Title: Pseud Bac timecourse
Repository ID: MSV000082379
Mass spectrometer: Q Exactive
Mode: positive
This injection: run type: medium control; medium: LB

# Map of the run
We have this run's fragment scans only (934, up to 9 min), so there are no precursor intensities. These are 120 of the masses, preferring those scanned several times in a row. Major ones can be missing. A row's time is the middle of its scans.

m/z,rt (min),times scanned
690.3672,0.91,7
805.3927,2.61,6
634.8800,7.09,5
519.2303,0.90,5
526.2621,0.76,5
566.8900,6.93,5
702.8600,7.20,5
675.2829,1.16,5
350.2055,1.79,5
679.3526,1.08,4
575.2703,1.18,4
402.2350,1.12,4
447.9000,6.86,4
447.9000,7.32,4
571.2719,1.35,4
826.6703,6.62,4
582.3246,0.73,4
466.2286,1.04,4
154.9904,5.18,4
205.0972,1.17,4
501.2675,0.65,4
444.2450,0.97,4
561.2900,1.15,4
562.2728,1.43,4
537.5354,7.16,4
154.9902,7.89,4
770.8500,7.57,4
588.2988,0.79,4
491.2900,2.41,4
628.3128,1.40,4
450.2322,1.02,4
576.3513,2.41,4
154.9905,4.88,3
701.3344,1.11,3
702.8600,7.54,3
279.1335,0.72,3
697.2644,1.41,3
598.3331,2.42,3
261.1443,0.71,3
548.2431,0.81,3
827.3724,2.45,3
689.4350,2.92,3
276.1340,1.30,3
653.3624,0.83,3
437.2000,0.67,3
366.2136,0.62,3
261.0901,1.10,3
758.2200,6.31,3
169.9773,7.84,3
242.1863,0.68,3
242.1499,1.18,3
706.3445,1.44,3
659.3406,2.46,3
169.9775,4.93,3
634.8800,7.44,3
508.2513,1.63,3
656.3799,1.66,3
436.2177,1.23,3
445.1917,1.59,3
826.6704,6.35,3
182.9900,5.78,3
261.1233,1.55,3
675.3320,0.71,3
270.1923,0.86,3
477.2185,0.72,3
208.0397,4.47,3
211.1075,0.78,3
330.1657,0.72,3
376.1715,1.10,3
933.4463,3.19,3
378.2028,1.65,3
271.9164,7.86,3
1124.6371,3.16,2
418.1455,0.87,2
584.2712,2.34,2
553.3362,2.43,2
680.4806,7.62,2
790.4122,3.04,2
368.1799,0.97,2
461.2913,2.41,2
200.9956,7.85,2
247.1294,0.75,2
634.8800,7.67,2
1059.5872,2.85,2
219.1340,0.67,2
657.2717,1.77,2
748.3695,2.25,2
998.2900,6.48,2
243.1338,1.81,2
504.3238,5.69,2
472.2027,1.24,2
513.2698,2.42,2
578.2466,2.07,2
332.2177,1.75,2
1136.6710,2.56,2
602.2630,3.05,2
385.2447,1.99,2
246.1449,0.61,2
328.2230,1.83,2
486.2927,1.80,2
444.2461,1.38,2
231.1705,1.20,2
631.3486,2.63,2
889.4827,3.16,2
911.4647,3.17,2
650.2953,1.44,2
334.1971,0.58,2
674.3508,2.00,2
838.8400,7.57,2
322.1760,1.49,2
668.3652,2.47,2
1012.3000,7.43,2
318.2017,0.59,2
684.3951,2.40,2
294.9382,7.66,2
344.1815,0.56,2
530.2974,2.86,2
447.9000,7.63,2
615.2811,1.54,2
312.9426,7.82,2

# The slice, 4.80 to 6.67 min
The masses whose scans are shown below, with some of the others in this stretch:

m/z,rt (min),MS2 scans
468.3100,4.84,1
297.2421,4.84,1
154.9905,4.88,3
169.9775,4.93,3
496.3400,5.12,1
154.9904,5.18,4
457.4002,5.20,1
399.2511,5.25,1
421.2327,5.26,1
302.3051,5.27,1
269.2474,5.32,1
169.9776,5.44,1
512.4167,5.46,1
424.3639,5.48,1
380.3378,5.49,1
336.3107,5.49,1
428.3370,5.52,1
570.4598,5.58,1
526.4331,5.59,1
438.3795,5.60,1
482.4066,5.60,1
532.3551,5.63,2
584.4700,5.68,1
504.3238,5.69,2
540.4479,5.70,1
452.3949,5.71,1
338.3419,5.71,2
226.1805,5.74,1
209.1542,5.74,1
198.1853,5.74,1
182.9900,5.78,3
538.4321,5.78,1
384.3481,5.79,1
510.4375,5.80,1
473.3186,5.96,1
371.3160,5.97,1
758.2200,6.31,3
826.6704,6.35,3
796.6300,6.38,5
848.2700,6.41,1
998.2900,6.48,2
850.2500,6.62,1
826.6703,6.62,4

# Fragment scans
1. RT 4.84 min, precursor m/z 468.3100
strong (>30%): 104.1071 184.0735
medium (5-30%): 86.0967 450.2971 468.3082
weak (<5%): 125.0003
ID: [M+H]+ of LPC 14:0, C22H46NO7P (rule-based lipid annotation). The spectrum gives chain length, not branching or attachment site.
Assigned peaks: 468.3082 = C22H47NO7P+ precursor; 450.2971 = C22H45NO6P+ (loss of H2O); 184.0735 = C5H15NO4P+; 104.1071 = C5H14NO+; 86.0967 = C5H12N+

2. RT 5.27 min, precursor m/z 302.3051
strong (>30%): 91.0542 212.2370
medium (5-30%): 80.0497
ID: By mass alone: 91.0542 C7H7+, 80.0497 C5H6N+. Commonly read as 91.0542 (benzyl or tropylium), though other structures fit. Ranked ion formulas (unconfirmed): C18H40NO2+, score 0.74.

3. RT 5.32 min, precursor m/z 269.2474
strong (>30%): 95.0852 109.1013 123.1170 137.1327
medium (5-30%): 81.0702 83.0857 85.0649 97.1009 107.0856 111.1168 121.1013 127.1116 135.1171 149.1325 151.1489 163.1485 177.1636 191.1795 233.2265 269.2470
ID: C17H33O2+; most likely C17H32O2 as [M+H]+. No structure assigned. Confidence 0.83.
Assigned peaks: 269.2470 = C17H33O2+ precursor; 233.2265 = C17H29+ (loss of 2 H2O); 191.1795 = C14H23+; 151.1489 = C11H19+ (loss of C6H14O2); 137.1327 = C10H17+ (loss of C7H16O2); 135.1171 = C10H15+; 127.1116 = C8H15O+ (loss of C9H18O); 123.1170 = C9H15+ (loss of C8H18O2); 121.1013 = C9H13+; 111.1168 = C8H15+ (loss of C9H18O2); 109.1013 = C8H13+ (loss of C9H20O2); 107.0856 = C8H11+; 97.1009 = C7H13+ (loss of C10H20O2); 95.0852 = C7H11+ (loss of C10H22O2); 85.0649 = C5H9O+ (loss of C12H24O); 83.0857 = C6H11+ (loss of C11H22O2); 81.0702 = C6H9+ (loss of C11H24O2)

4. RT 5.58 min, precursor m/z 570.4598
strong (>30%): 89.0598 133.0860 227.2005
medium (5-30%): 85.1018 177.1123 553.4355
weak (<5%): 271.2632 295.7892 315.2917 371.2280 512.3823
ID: C29H64NO9+; most likely C29H60O9 as [M+NH4]+. No structure assigned. Confidence 0.95. Class: Organooxygen compounds.
Assigned peaks: 371.2280 = C16H35O9+ (loss of C13H29N); 271.2632 = C17H35O2+; 227.2005 = C14H27O2+; 177.1123 = C8H17O4+; 133.0860 = C6H13O3+; 89.0598 = C4H9O2+; 85.1018 = C6H13+

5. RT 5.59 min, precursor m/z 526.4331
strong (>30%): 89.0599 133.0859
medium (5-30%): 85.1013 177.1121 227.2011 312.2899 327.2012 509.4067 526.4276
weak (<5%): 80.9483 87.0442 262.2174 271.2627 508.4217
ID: C27H60NO8+; most likely C27H56O8 as [M+NH4]+. No structure assigned. Confidence 0.95. Class: Organooxygen compounds.
Assigned peaks: 526.4276 = C27H60NO8+ precursor; 509.4067 = C27H57O8+ (loss of NH3); 327.2012 = C14H31O8+ (loss of C13H29N); 227.2011 = C14H27O2+; 85.1013 = C6H13+
Candidates for C27H56O8 [M+NH4]+, with the chance of each: CCCCCCCCCCCCCOCCOCCOCCOCCOCCOCCOCCO, p=0.45; CC(C)CCCCCCCCCCOCCOCCOCCOCCOCCOCCOCCO, p=0.06; something else, p=0.49

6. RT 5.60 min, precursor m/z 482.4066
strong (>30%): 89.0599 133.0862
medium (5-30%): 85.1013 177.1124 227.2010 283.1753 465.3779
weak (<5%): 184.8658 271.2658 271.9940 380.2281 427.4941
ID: C25H56NO7+; most likely C25H52O7 as [M+NH4]+. No structure assigned. Confidence 0.95. Class: Organooxygen compounds.
Assigned peaks: 465.3779 = C25H53O7+ (loss of NH3); 283.1753 = C12H27O7+ (loss of C13H29N); 227.2010 = C14H27O2+; 85.1013 = C6H13+

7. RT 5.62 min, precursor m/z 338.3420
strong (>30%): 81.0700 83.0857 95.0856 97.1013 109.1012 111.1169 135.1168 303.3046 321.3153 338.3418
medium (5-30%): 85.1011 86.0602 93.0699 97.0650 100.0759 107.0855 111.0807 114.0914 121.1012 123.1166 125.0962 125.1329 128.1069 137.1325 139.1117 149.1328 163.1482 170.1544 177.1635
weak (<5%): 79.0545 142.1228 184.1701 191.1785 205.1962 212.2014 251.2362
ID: Composition C22H44NO+; not identified further. Confidence 1.00. Class: Fatty Acyls.
Assigned peaks: 338.3418 = C22H44NO+ precursor; 321.3153 = C22H41O+ (loss of NH3); 303.3046 = C22H39+ (loss of H2O + NH3); 251.2362 = C17H31O+ (loss of C5H13N); 212.2014 = C13H26NO+ (loss of C9H18); 184.1701 = C11H22NO+ (loss of C11H22); 177.1635 = C13H21+; 170.1544 = C10H20NO+ (loss of C12H24); 163.1482 = C12H19+; 149.1328 = C11H17+; 142.1228 = C8H16NO+ (loss of C14H28); 139.1117 = C9H15O+ (loss of C13H29N); 137.1325 = C10H17+; 135.1168 = C10H15+; 128.1069 = C7H14NO+; 125.1329 = C9H17+; 125.0962 = C8H13O+; 123.1166 = C9H15+; 121.1012 = C9H13+; 114.0914 = C6H12NO+; 111.1169 = C8H15+; 111.0807 = C7H11O+; 109.1012 = C8H13+; 107.0855 = C8H11+; 100.0759 = C5H10NO+; 97.1013 = C7H13+; 97.0650 = C6H9O+; 95.0856 = C7H11+; 93.0699 = C7H9+; 86.0602 = C4H8NO+; 85.1011 = C6H13+; 83.0857 = C6H11+; 81.0700 = C6H9+; 79.0545 = C6H7+

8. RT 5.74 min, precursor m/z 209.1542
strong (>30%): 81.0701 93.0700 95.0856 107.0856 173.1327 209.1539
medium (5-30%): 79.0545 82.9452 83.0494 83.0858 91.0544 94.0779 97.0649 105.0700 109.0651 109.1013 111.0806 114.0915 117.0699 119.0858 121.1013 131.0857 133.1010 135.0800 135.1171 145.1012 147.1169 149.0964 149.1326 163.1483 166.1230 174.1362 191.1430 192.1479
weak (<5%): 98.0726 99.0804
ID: Composition C13H21O2+; not identified further. Confidence 1.00.
Assigned peaks: 209.1539 = C13H21O2+ precursor; 191.1430 = C13H19O+ (loss of H2O); 173.1327 = C13H17+ (loss of 2 H2O); 163.1483 = C12H19+ (loss of CH2O2); 149.1326 = C11H17+ (loss of C2H4O2); 149.0964 = C10H13O+ (loss of C3H8O); 147.1169 = C11H15+ (loss of C2H6O2); 145.1012 = C11H13+; 135.1171 = C10H15+ (loss of C3H6O2); 135.0800 = C9H11O+ (loss of C4H10O); 133.1010 = C10H13+ (loss of C3H8O2); 131.0857 = C10H11+; 121.1013 = C9H13+ (loss of C4H8O2); 119.0858 = C9H11+ (loss of C4H10O2); 111.0806 = C7H11O+ (loss of C6H10O); 109.1013 = C8H13+ (loss of C5H8O2); 109.0651 = C7H9O+ (loss of C6H12O); 107.0856 = C8H11+ (loss of C5H10O2); 105.0700 = C8H9+ (loss of C5H12O2); 99.0804 = C6H11O+ (loss of C7H10O); 97.0649 = C6H9O+ (loss of C7H12O); 95.0856 = C7H11+ (loss of C6H10O2); 93.0700 = C7H9+ (loss of C6H12O2); 91.0544 = C7H7+ (loss of C6H14O2); 83.0858 = C6H11+ (loss of C7H10O2); 83.0494 = C5H7O+ (loss of C8H14O); 81.0701 = C6H9+ (loss of C7H12O2); 79.0545 = C6H7+ (loss of C7H14O2)

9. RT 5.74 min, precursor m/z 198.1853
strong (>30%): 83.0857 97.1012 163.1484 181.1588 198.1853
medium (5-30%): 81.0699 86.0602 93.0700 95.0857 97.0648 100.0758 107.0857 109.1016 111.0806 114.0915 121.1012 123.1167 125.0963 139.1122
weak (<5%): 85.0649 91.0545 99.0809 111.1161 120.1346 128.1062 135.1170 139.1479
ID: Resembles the [M+H-H2O]+ spectrum of 3-hydroxylauric acid (CCCCCCCCCC(O)CC(=O)O, m/z 199.1693); the precursor differs by +HN -O. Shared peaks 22, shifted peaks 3. That gives C12H24NO+. Likely change: O replaced by NH (such as acid to amide).
Assigned peaks: 198.1853 = C12H24NO+ precursor; 181.1588 = C12H21O+ (loss of NH3); 163.1484 = C12H19+ (loss of H2O + NH3); 139.1479 = C10H19+ (loss of C2H5NO); 139.1122 = C9H15O+ (loss of C3H9N); 135.1170 = C10H15+; 128.1062 = C7H14NO+ (loss of C5H10); 125.0963 = C8H13O+ (loss of C4H11N); 123.1167 = C9H15+ (loss of C3H9NO); 121.1012 = C9H13+; 114.0915 = C6H12NO+ (loss of C6H12); 111.1161 = C8H15+ (loss of C4H9NO); 111.0806 = C7H11O+ (loss of C5H13N); 109.1016 = C8H13+ (loss of C4H11NO); 107.0857 = C8H11+; 100.0758 = C5H10NO+ (loss of C7H14); 99.0809 = C6H11O+ (loss of C6H13N); 97.1012 = C7H13+ (loss of C5H11NO); 97.0648 = C6H9O+ (loss of C6H15N); 95.0857 = C7H11+ (loss of C5H13NO); 93.0700 = C7H9+; 86.0602 = C4H8NO+ (loss of C8H16); 85.0649 = C5H9O+ (loss of C7H15N); 83.0857 = C6H11+ (loss of C6H13NO); 81.0699 = C6H9+ (loss of C6H15NO)

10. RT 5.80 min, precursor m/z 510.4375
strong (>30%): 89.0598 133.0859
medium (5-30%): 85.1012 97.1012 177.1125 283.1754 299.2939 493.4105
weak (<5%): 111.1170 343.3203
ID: C27H60NO7+; most likely C27H56O7 as [M+NH4]+. No structure assigned. Confidence 0.97. Class: Organooxygen compounds.
Assigned peaks: 493.4105 = C27H57O7+ (loss of NH3); 283.1754 = C12H27O7+; 97.1012 = C7H13+; 85.1012 = C6H13+
Candidates for C27H56O7 [M+NH4]+, with the chance of each: CCCCCCCCCCCCCCCOCCOCCOCCOCCOCCOCCO, p=0.50; something else, p=0.50

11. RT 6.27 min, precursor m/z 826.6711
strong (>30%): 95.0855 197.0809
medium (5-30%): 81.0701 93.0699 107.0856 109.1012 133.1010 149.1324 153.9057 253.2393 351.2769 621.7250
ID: Tentative composition C55H88NO4+. Confidence 0.71.
Assigned peaks: 197.0809 = C10H13O4+; 149.1324 = C11H17+; 133.1010 = C10H13+; 109.1012 = C8H13+; 107.0856 = C8H11+; 95.0855 = C7H11+; 93.0699 = C7H9+; 81.0701 = C6H9+
Candidates for C55H84O4 [M+NH4]+, with the chance of each: CCC(C)=CCCC(C)=CCCC(C)=CCCC(C)=CCCC(C)=CCCC(C)=CCCC(C)=CCCC(C)=CCCC1(C)C=Cc2c(C)c(O)c(OC)c(OC)c2O1, p=0.08; C=CC(C)=CCCC(C)=CCCC(C)=CCCC(C)=CCCC(C)=CCCC(C)=CCCC(C)=CCCC(C)=CCCC(C)=CCc1c(C)c(O)c(OC)c(OC)c1O (in silico), p=0.07; something else, p=0.85

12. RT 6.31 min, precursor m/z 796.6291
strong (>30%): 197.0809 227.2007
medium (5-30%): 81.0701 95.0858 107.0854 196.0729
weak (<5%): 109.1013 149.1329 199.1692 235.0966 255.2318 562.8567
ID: By mass alone: 107.0854 C8H11+, 95.0858 C7H11+, 81.0701 C6H9+.

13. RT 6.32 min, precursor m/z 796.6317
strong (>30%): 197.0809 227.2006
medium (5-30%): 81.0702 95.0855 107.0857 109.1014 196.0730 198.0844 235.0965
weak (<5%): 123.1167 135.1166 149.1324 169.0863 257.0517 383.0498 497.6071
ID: By mass alone: 109.1014 C8H13+, 107.0857 C8H11+, 95.0855 C7H11+, 81.0702 C6H9+.

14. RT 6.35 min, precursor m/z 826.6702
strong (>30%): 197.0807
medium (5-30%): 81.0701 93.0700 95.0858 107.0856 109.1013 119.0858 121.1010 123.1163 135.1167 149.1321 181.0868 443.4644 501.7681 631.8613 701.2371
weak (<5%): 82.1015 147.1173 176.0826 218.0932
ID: Tentative composition C55H88NO4+. Confidence 0.71.
Assigned peaks: 197.0807 = C10H13O4+; 181.0868 = C10H13O3+; 149.1321 = C11H17+; 147.1173 = C11H15+; 135.1167 = C10H15+; 123.1163 = C9H15+; 121.1010 = C9H13+; 119.0858 = C9H11+; 109.1013 = C8H13+; 107.0856 = C8H11+; 95.0858 = C7H11+; 93.0700 = C7H9+; 81.0701 = C6H9+
Candidates for C55H84O4 [M+NH4]+, with the chance of each: CCC(C)=CCCC(C)=CCCC(C)=CCCC(C)=CCCC(C)=CCCC(C)=CCCC(C)=CCCC(C)=CCCC1(C)C=Cc2c(C)c(O)c(OC)c(OC)c2O1, p=0.08; C=CC(C)=CCCC(C)=CCCC(C)=CCCC(C)=CCCC(C)=CCCC(C)=CCCC(C)=CCCC(C)=CCCC(C)=CCc1c(C)c(O)c(OC)c(OC)c1O (in silico), p=0.07; something else, p=0.85

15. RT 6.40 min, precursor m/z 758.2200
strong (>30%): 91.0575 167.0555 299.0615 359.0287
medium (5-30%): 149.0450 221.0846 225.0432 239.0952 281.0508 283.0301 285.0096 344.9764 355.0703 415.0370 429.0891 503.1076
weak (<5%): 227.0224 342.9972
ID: Likely siloxane background ion. Confidence 0.95.

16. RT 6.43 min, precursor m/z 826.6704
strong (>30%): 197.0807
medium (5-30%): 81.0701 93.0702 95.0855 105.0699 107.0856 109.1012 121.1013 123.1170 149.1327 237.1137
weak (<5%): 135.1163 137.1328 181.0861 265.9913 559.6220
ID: Tentative composition C55H88NO4+. Confidence 0.71.
Assigned peaks: 197.0807 = C10H13O4+; 181.0861 = C10H13O3+; 149.1327 = C11H17+; 137.1328 = C10H17+; 123.1170 = C9H15+; 121.1013 = C9H13+; 109.1012 = C8H13+; 107.0856 = C8H11+; 105.0699 = C8H9+; 95.0855 = C7H11+; 93.0702 = C7H9+; 81.0701 = C6H9+
Candidates for C55H84O4 [M+NH4]+, with the chance of each: CCC(C)=CCCC(C)=CCCC(C)=CCCC(C)=CCCC(C)=CCCC(C)=CCCC(C)=CCCC(C)=CCCC1(C)C=Cc2c(C)c(O)c(OC)c(OC)c2O1, p=0.08; C=CC(C)=CCCC(C)=CCCC(C)=CCCC(C)=CCCC(C)=CCCC(C)=CCCC(C)=CCCC(C)=CCCC(C)=CCc1c(C)c(O)c(OC)c(OC)c1O (in silico), p=0.07; something else, p=0.85

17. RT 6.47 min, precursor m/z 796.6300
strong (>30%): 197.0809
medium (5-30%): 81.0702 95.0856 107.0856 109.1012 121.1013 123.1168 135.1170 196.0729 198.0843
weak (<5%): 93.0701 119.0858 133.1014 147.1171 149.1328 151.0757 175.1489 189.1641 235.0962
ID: By mass alone: 135.1170 C10H15+, 123.1168 C9H15+, 121.1013 C9H13+, 109.1012 C8H13+, 107.0856 C8H11+, 95.0856 C7H11+, 81.0702 C6H9+.

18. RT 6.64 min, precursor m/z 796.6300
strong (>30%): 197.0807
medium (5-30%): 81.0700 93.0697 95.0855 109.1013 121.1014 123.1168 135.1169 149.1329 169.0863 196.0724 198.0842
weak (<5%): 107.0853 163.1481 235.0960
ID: By mass alone: 149.1329 C11H17+, 135.1169 C10H15+, 123.1168 C9H15+, 121.1014 C9H13+, 109.1013 C8H13+, 95.0855 C7H11+, 93.0697 C7H9+, 81.0700 C6H9+.

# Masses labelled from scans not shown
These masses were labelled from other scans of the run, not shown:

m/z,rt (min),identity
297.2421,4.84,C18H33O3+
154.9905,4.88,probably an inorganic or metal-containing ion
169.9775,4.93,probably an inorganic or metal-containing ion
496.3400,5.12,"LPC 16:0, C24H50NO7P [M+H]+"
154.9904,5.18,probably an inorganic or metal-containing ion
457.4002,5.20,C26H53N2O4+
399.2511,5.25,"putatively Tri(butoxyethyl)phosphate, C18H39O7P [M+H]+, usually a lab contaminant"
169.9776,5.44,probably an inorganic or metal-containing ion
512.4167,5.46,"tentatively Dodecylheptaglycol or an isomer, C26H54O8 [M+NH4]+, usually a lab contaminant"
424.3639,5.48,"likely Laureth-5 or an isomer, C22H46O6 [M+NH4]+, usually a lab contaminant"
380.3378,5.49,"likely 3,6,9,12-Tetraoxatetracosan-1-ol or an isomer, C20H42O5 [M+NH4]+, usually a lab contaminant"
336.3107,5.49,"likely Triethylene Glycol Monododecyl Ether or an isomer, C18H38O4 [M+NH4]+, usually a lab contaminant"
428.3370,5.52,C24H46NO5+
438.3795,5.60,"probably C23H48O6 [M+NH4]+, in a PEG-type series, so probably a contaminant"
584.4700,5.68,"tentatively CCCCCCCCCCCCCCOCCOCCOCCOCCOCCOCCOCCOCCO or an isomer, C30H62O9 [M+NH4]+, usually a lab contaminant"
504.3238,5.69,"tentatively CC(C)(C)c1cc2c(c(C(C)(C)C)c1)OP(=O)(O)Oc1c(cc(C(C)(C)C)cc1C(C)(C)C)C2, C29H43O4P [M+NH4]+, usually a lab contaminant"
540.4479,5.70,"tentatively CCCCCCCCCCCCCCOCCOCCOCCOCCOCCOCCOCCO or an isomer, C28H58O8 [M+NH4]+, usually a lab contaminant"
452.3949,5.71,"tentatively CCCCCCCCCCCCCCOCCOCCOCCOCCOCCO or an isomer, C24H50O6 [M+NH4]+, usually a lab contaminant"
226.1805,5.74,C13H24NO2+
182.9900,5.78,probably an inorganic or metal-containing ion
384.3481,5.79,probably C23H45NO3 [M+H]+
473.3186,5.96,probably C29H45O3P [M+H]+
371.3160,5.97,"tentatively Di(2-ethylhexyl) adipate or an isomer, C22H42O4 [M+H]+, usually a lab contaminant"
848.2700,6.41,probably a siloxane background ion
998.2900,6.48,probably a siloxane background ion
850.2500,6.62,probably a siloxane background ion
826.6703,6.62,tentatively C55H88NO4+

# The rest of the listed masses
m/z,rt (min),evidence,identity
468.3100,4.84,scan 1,"LPC 14:0, C22H46NO7P [M+H]+"
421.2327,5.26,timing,"probably [M+Na]+ of the molecule that gives 399.2511 (putatively Tri(butoxyethyl)phosphate), usually a lab contaminant"
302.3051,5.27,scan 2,no label
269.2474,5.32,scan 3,probably C17H32O2 [M+H]+
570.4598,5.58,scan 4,"probably C29H60O9 [M+NH4]+, in a PEG-type series, so probably a contaminant"
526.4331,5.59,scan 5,"probably C27H56O8 [M+NH4]+, in a PEG-type series, so probably a contaminant"
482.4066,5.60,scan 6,"probably C25H52O7 [M+NH4]+, in a PEG-type series, so probably a contaminant"
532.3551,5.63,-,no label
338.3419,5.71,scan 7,C22H44NO+
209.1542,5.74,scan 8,C13H21O2+
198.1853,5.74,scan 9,C12H24NO+
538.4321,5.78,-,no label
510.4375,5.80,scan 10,probably C27H56O7 [M+NH4]+
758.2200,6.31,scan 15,probably a siloxane background ion
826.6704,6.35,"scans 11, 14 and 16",tentatively C55H88NO4+
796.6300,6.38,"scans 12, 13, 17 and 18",no label

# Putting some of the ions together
- At 5.25 min, 2 masses probably come from one molecule, putatively Tri(butoxyethyl)phosphate (C18H39O7P), usually a lab contaminant: 399.2511 [M+H]+ and 421.2327 [M+Na]+.